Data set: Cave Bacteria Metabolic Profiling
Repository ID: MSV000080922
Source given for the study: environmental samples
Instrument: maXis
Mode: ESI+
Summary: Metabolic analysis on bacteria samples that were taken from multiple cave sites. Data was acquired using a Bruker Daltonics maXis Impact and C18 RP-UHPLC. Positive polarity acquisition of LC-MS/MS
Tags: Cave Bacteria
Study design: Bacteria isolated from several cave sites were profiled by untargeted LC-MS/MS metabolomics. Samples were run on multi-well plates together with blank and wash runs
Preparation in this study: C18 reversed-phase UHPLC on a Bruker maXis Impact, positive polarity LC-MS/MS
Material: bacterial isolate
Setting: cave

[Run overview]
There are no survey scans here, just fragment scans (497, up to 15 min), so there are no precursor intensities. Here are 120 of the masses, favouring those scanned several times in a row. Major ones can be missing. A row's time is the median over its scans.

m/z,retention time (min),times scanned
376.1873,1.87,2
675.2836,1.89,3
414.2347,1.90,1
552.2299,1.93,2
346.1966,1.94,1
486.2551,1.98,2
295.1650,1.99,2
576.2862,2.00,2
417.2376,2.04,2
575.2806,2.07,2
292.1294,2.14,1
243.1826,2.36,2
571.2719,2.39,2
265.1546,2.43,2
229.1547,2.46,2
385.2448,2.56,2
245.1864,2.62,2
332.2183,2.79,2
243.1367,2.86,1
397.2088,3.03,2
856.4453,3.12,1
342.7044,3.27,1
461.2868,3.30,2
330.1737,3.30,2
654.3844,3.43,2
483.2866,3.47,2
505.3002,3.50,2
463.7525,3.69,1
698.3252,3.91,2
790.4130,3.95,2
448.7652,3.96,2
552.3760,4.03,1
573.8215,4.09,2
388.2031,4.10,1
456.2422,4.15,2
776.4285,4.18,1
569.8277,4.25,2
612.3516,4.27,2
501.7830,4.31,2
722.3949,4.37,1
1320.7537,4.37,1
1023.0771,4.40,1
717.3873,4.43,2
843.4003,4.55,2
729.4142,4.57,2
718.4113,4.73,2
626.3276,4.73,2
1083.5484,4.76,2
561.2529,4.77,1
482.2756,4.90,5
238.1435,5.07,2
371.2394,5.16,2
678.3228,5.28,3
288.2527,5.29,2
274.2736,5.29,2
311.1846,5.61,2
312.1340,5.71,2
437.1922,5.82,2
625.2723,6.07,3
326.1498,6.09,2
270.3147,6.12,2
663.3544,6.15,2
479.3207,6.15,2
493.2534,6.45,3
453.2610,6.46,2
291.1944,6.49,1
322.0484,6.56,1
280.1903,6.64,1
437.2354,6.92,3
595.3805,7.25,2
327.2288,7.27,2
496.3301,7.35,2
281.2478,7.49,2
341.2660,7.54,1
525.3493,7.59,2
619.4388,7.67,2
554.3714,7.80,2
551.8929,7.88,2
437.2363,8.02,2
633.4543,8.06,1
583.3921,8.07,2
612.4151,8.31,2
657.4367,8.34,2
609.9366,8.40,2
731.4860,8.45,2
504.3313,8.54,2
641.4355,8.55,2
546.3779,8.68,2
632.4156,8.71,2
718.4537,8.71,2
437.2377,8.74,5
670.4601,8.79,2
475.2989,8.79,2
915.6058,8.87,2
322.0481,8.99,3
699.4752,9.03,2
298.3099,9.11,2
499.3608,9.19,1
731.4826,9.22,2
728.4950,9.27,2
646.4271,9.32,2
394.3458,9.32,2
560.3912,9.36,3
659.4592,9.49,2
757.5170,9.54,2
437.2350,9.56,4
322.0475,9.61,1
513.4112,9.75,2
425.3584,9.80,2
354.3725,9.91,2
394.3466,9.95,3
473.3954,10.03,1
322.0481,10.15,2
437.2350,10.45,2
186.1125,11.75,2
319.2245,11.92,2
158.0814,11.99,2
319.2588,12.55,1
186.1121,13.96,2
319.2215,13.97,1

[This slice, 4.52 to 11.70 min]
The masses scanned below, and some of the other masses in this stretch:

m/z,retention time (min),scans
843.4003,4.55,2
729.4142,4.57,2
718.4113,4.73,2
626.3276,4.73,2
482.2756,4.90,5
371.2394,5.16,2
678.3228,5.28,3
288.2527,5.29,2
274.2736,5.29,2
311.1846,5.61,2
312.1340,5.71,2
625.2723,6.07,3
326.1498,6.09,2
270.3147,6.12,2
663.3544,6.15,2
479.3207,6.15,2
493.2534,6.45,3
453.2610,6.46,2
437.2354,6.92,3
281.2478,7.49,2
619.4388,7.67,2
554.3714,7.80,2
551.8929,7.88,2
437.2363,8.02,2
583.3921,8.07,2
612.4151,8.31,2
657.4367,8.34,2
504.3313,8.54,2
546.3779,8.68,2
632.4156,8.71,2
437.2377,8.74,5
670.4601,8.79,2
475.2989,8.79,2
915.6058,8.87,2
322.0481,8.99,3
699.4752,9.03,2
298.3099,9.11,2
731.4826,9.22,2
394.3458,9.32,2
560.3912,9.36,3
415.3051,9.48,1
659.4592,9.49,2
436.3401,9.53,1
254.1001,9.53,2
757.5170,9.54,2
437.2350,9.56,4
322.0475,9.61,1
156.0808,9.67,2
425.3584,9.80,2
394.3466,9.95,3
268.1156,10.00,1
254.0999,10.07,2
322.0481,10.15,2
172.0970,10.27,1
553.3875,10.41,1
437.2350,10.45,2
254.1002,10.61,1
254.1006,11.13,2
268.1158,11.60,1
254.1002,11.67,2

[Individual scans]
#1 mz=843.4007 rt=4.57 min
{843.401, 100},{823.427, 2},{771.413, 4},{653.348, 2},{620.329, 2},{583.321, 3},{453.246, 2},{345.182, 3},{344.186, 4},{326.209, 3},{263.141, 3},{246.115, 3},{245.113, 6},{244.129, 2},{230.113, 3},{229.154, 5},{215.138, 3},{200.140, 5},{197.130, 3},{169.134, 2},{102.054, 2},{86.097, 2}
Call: Tentative composition C41H56N8NaO10+. This ion alone may not settle the call. (p = 0.68).
Annotated peaks: 843.401 precursor; 169.134 C9H17N2O+; 102.054 C4H8NO2+; 86.097 C5H12N+

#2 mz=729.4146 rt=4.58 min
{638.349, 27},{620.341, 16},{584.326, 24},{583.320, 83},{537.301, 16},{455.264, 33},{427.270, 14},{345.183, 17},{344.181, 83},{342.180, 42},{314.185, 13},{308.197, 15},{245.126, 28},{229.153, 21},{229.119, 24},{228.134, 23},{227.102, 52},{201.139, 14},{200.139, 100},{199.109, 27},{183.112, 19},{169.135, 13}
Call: Neutral losses: C3H9NO2 to 638.349. Low-mass fragments fit 169.135 C9H17N2O+. No formula scored well. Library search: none.

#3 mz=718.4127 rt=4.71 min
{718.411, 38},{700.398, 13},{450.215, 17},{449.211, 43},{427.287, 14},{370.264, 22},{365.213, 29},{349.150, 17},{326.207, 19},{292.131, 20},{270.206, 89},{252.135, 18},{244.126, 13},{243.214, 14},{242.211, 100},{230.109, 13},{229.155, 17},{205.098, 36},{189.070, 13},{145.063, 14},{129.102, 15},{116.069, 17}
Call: Neutral losses: H2O to 700.398. Low-mass fragments fit 116.069 C5H10NO2+. Candidate ion formulas, none certain: C37H61NNaO11+, score 0.08. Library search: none.

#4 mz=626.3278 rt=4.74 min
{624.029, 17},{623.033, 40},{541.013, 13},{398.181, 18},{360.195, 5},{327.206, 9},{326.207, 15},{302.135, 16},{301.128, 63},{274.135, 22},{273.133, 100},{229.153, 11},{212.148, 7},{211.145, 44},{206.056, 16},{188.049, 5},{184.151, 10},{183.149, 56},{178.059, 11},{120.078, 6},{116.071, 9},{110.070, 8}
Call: C31H44N7O7+; most likely C31H43N7O7 as [M+H]+. No structure assigned. (p = 0.84).
Annotated peaks: 229.153 C11H21N2O3+; 211.145 C11H19N2O2+; 206.056 C9H8N3O3+; 183.149 C10H19N2O+; 116.071 C5H10NO2+; 110.070 C5H8N3+

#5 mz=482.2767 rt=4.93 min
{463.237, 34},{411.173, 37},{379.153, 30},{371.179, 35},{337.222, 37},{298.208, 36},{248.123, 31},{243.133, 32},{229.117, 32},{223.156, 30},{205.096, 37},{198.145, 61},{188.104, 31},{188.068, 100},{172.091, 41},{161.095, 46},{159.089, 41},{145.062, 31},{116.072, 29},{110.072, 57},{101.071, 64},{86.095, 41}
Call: Low-mass fragments fit 116.072 C5H10NO2+, 101.071 C4H9N2O+, 86.095 C5H12N+. Often a marker: 86.095 (leucine or isoleucine immonium); isomers are possible. No formula scored well. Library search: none.

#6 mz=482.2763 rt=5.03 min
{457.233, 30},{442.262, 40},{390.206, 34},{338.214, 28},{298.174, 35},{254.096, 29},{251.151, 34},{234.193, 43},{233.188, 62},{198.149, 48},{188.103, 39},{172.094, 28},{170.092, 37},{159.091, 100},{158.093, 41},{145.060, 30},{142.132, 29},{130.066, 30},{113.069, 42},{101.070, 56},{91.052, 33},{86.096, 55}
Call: Low-mass fragments fit 145.060 C5H9N2O3+, 142.132 C7H16N3+, 130.066 C9H8N+, 101.070 C4H9N2O+, 86.096 C5H12N+. Often a marker: 130.066 (indole methylene), 86.096 (leucine or isoleucine immonium); isomers are possible. No formula scored well. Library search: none.

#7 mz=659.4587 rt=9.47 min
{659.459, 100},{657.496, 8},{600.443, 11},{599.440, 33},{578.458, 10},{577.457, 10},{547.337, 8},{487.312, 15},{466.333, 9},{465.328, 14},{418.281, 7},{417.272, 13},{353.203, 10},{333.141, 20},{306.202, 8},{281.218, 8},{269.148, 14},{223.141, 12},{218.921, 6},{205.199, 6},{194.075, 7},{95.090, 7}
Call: C36H64N2NaO7+; most likely C36H64N2O7 as [M+Na]+. No structure assigned. A better scan would help confirm this. (p = 0.82).
Annotated peaks: 659.459 precursor; 599.440 C34H60N2NaO5+ loss of C2H4O2; 547.337 C28H48N2NaO7+ loss of C8H16; 487.312 C26H44N2NaO5+ loss of C10H20O2; 466.333 C28H45NNaO3+ loss of C8H19NO4; 306.202 C16H29NNaO3+; 281.218 C14H30N2NaO2+; 223.141 C10H20N2NaO2+

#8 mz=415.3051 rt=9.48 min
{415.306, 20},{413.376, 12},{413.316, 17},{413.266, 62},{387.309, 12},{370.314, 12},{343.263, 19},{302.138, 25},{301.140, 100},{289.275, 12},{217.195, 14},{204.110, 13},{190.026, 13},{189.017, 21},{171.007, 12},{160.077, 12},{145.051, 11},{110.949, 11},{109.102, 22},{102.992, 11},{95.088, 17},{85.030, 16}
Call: Neutral losses: CO to 387.309. Low-mass fragments fit 109.102 C8H13+, 85.030 C4H5O2+. No formula scored well. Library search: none.

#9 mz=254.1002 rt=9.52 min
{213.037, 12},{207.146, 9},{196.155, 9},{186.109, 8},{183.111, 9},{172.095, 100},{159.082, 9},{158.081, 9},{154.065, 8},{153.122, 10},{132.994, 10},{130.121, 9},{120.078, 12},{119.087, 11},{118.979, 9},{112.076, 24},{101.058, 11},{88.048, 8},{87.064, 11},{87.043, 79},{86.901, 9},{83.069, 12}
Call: Low-mass fragments fit 87.043 C4H7O2+. Candidate ion formulas, none certain: C12H16NO5+, score 0.19. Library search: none.

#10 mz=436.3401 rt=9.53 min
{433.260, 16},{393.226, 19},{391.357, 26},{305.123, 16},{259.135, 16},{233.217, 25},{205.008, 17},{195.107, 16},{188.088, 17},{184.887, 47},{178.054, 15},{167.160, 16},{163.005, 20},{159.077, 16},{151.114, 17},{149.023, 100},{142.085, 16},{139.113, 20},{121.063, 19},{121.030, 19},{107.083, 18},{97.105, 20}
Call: Tentative composition C26H46NO4+. A better scan would help confirm this. Some main peaks are unassigned, so the spectrum may be mixed.

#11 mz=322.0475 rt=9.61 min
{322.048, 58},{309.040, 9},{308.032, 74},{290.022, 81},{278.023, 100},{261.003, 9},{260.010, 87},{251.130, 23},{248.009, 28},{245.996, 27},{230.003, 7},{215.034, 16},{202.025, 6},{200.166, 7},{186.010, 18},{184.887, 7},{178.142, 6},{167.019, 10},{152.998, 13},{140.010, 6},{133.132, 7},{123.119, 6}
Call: Neutral losses: CH4O to 290.022. Candidate ion formulas, none certain: C15H13ClNO5+, score 0.08. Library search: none.

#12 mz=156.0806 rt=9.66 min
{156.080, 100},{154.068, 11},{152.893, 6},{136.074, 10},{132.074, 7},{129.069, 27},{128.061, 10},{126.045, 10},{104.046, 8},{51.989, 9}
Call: Tentative composition C11H10N+.

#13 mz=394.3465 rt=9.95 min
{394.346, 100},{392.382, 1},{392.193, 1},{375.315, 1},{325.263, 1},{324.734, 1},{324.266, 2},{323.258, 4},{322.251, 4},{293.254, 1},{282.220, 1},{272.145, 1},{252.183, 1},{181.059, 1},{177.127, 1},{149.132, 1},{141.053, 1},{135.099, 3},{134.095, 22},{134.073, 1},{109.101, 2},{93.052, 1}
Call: [M+H]+ of C28H43N; best candidate, uncertain: DODPA, CC(C)(C)CC(C)(C)c1ccc(Nc2ccc(C(C)(C)CC(C)(C)C)cc2)cc1. (p = 0.66). Likely class: Benzene and substituted derivatives.
Annotated peaks: 394.346 precursor; 324.266 C23H34N+ loss of C5H10; 322.251 C23H32N+ loss of C5H12; 282.220 C20H28N+ loss of C8H16; 149.132 C11H17+; 134.095 C9H12N+; 109.101 C8H13+
Chance of each structure for C28H43N [M+H]+: DODPA, CC(C)(C)CC(C)(C)c1ccc(Nc2ccc(C(C)(C)CC(C)(C)C)cc2)cc1 0.66; CCCCCC(C)(C)c1ccc(Nc2ccc(C(C)(C)CCCCC)cc2)cc1 0.12; CCC(C)(C)C(C)(C)c1ccc(Nc2ccc(C(C)(C)C(C)(C)CC)cc2)cc1 0.04; other 0.18

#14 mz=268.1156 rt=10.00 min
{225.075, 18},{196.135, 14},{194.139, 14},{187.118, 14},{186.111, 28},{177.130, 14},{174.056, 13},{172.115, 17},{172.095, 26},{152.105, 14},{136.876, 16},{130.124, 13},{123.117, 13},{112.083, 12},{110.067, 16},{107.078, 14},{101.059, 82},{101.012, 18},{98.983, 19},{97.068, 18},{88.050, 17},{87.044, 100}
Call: Low-mass fragments fit 87.044 C4H7O2+. Candidate ion formulas, none certain: C13H18NO5+, score 0.19. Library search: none.

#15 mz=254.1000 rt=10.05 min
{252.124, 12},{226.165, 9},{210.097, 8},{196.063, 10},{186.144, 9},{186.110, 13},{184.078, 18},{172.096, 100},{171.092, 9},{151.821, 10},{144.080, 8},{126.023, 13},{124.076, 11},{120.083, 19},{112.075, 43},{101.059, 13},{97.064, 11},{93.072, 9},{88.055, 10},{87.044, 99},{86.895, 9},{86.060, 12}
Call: Tentative composition C10H17NNaO5+. A better scan would help confirm this. (p = 0.71).
Annotated peaks: 144.080 C8H11NNa+ loss of C2H6O5; 124.076 C7H10NO+ loss of C3H7NaO4; 120.083 C8H10N+; 101.059 C5H9O2+ loss of C5H8NNaO3; 87.044 C4H7O2+ loss of C6H10NNaO3; 86.060 C4H8NO+ loss of C6H9NaO4
Chance of each structure for C10H17NO5 [M+Na]+: 2-[acetyl(2-acetyloxyethyl)amino]ethyl acetate, CC(=O)OCCN(CCOC(C)=O)C(C)=O 0.32; other 0.68

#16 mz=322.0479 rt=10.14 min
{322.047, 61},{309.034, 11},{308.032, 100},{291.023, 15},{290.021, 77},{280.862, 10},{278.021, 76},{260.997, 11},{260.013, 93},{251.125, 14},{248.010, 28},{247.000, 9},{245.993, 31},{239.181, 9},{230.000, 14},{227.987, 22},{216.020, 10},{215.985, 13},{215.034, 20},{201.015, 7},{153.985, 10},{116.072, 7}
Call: Neutral losses: CH4O to 290.021. Low-mass fragments fit 116.072 C5H10NO2+. No formula scored well. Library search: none.

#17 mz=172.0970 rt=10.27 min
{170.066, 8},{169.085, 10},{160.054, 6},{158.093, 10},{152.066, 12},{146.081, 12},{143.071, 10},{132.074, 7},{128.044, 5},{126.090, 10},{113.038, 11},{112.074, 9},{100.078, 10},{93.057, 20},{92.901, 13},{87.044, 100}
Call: C8H14NO3+; most likely C8H13NO3 as [M+H]+. No structure assigned. (p = 0.86).
Annotated peaks: 146.081 C6H12NO3+ loss of C2H2; 143.071 C7H11O3+ loss of CH3N; 126.090 C7H12NO+ loss of CH2O2; 112.074 C6H10NO+ loss of C2H4O2; 100.078 C5H10NO+ loss of C3H4O2; 87.044 C4H7O2+ loss of C4H7NO

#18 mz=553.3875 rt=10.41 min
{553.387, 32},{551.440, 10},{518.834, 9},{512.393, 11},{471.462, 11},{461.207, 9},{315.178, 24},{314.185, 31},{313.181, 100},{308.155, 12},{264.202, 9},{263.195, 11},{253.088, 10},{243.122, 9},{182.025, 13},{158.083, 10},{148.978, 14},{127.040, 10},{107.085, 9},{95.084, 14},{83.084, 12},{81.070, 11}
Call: [M+Na]+ of C33H54O5; a weak lead is vitamin e succinate, Cc1c(C)c2c(c(C)c1OC(=O)CCC(=O)O)CCC(C)(CCCC(C)CCCC(C)CCCC(C)C)O2 or something close to it.

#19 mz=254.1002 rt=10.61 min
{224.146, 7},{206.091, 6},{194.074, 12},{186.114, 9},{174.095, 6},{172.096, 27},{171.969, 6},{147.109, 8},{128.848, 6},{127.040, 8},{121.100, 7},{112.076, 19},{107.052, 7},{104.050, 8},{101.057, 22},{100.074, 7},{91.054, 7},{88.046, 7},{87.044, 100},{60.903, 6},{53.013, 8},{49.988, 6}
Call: [M+Na]+ of C10H17NO5; best candidate, uncertain: 2-[acetyl(2-acetyloxyethyl)amino]ethyl acetate, CC(=O)OCCN(CCOC(C)=O)C(C)=O. A better scan would help confirm this. (p = 0.59).
Annotated peaks: 186.114 C9H16NO3+ loss of CHNaO2; 127.040 C6H7O3+ loss of C4H10NNaO2; 112.076 C6H10NO+ loss of C4H7NaO4; 104.050 C7H6N+; 87.044 C4H7O2+ loss of C6H10NNaO3
Chance of each structure for C10H17NO5 [M+Na]+: 2-[acetyl(2-acetyloxyethyl)amino]ethyl acetate, CC(=O)OCCN(CCOC(C)=O)C(C)=O 0.59; other 0.41

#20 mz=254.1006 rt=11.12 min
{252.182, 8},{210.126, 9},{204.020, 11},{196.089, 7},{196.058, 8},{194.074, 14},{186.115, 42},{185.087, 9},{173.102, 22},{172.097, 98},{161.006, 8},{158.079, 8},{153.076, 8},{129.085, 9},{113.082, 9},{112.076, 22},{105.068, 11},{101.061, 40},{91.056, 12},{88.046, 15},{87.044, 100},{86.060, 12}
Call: Tentative composition C10H17NNaO5+. (p = 0.81).
Annotated peaks: 196.058 C7H11NNaO4+ loss of C3H6O; 186.115 C9H16NO3+ loss of CHNaO2; 172.097 C8H14NO3+ loss of C2H3NaO2; 158.079 C5H13NNaO3+ loss of C5H4O2; 153.076 C5H13O5+ loss of C5H4NNa; 112.076 C6H10NO+ loss of C4H7NaO4; 101.061 C5H9O2+ loss of C5H8NNaO3; 91.056 C7H7+; 87.044 C4H7O2+ loss of C6H10NNaO3; 86.060 C4H8NO+ loss of C6H9NaO4

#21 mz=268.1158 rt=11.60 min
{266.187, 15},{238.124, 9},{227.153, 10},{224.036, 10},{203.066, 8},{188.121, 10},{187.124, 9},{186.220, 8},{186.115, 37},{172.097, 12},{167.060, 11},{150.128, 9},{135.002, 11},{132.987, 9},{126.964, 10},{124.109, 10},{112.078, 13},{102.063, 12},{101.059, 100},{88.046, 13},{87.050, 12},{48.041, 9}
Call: Low-mass fragments fit 150.128 C10H16N+. No formula scored well. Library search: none.

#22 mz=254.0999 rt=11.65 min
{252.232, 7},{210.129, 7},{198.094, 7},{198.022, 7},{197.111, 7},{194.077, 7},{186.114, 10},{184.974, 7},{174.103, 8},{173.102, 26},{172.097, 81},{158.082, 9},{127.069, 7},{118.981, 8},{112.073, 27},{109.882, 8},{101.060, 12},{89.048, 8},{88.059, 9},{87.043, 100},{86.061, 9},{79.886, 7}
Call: Tentative composition C10H17NNaO5+. (p = 0.57).
Annotated peaks: 194.077 C8H13NNaO3+ loss of C2H4O2; 186.114 C9H16NO3+ loss of CHNaO2; 172.097 C8H14NO3+ loss of C2H3NaO2; 158.082 C7H12NO3+ loss of C3H5NaO2; 112.073 C4H11NNaO+ loss of C6H6O4; 101.060 C5H9O2+ loss of C5H8NNaO3; 87.043 C4H7O2+ loss of C6H10NNaO3; 86.061 C4H8NO+ loss of C6H9NaO4
Chance of each structure for C10H17NO5 [M+Na]+: 2-[acetyl(2-acetyloxyethyl)amino]ethyl acetate, CC(=O)OCCN(CCOC(C)=O)C(C)=O 0.38; other 0.62

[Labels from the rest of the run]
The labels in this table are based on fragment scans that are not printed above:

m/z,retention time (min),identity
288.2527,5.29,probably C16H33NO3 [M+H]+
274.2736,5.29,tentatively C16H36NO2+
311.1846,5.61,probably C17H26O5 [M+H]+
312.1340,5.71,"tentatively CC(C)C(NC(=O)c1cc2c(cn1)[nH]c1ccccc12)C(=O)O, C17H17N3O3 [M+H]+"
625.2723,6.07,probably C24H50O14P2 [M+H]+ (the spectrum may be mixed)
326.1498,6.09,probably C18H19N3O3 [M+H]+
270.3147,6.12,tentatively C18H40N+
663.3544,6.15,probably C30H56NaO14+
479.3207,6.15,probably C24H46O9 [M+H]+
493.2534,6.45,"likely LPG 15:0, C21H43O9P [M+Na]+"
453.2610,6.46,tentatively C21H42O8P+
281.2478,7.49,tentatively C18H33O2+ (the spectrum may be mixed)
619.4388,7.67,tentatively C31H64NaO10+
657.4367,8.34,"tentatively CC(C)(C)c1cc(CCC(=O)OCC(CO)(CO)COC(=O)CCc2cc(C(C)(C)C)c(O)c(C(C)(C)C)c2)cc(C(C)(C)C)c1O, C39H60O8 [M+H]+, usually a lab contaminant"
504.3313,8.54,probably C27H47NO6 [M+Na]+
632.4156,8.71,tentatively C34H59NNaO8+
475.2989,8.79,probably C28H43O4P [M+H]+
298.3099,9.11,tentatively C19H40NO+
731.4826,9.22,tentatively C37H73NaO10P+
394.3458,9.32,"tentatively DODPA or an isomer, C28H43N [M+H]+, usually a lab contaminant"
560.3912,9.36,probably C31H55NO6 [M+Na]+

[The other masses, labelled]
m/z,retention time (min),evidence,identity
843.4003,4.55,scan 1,tentatively C41H56N8NaO10+
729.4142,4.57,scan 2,unknown
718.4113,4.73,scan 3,unknown
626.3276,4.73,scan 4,probably C31H43N7O7 [M+H]+
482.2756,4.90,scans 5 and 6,unknown
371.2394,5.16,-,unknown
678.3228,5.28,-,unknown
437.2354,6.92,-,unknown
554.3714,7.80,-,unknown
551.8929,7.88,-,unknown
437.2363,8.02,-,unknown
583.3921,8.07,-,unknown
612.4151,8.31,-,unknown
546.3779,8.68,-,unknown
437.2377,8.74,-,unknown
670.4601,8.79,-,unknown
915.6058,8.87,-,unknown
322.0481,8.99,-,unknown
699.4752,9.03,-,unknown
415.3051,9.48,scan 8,unknown
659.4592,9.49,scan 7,probably C36H64N2O7 [M+Na]+
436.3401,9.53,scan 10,tentatively C26H46NO4+ (the spectrum may be mixed)
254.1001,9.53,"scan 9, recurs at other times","unknown (perhaps background, or a peak's tail)"
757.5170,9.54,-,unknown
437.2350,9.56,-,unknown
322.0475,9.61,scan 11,unknown
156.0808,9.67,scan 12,tentatively C11H10N+
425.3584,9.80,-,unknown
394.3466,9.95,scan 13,"tentatively DODPA, C28H43N [M+H]+, usually a lab contaminant"
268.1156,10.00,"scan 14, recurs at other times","unknown (perhaps background, or a peak's tail)"
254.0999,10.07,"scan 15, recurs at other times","tentatively C10H17NNaO5+ (perhaps background, or a peak's tail)"
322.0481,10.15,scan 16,unknown
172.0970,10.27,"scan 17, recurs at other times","probably C8H13NO3 [M+H]+ (perhaps background, or a peak's tail)"
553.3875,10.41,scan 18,"tentatively vitamin e succinate or an isomer, C33H54O5 [M+Na]+"
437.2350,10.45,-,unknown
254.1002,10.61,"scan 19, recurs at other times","tentatively 2-[acetyl(2-acetyloxyethyl)amino]ethyl acetate, C10H17NO5 [M+Na]+, usually a lab contaminant (perhaps background, or a peak's tail)"
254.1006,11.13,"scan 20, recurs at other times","tentatively C10H17NNaO5+ (perhaps background, or a peak's tail)"
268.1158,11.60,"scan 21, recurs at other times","unknown (perhaps background, or a peak's tail)"
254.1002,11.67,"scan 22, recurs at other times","tentatively C10H17NNaO5+ (perhaps background, or a peak's tail)"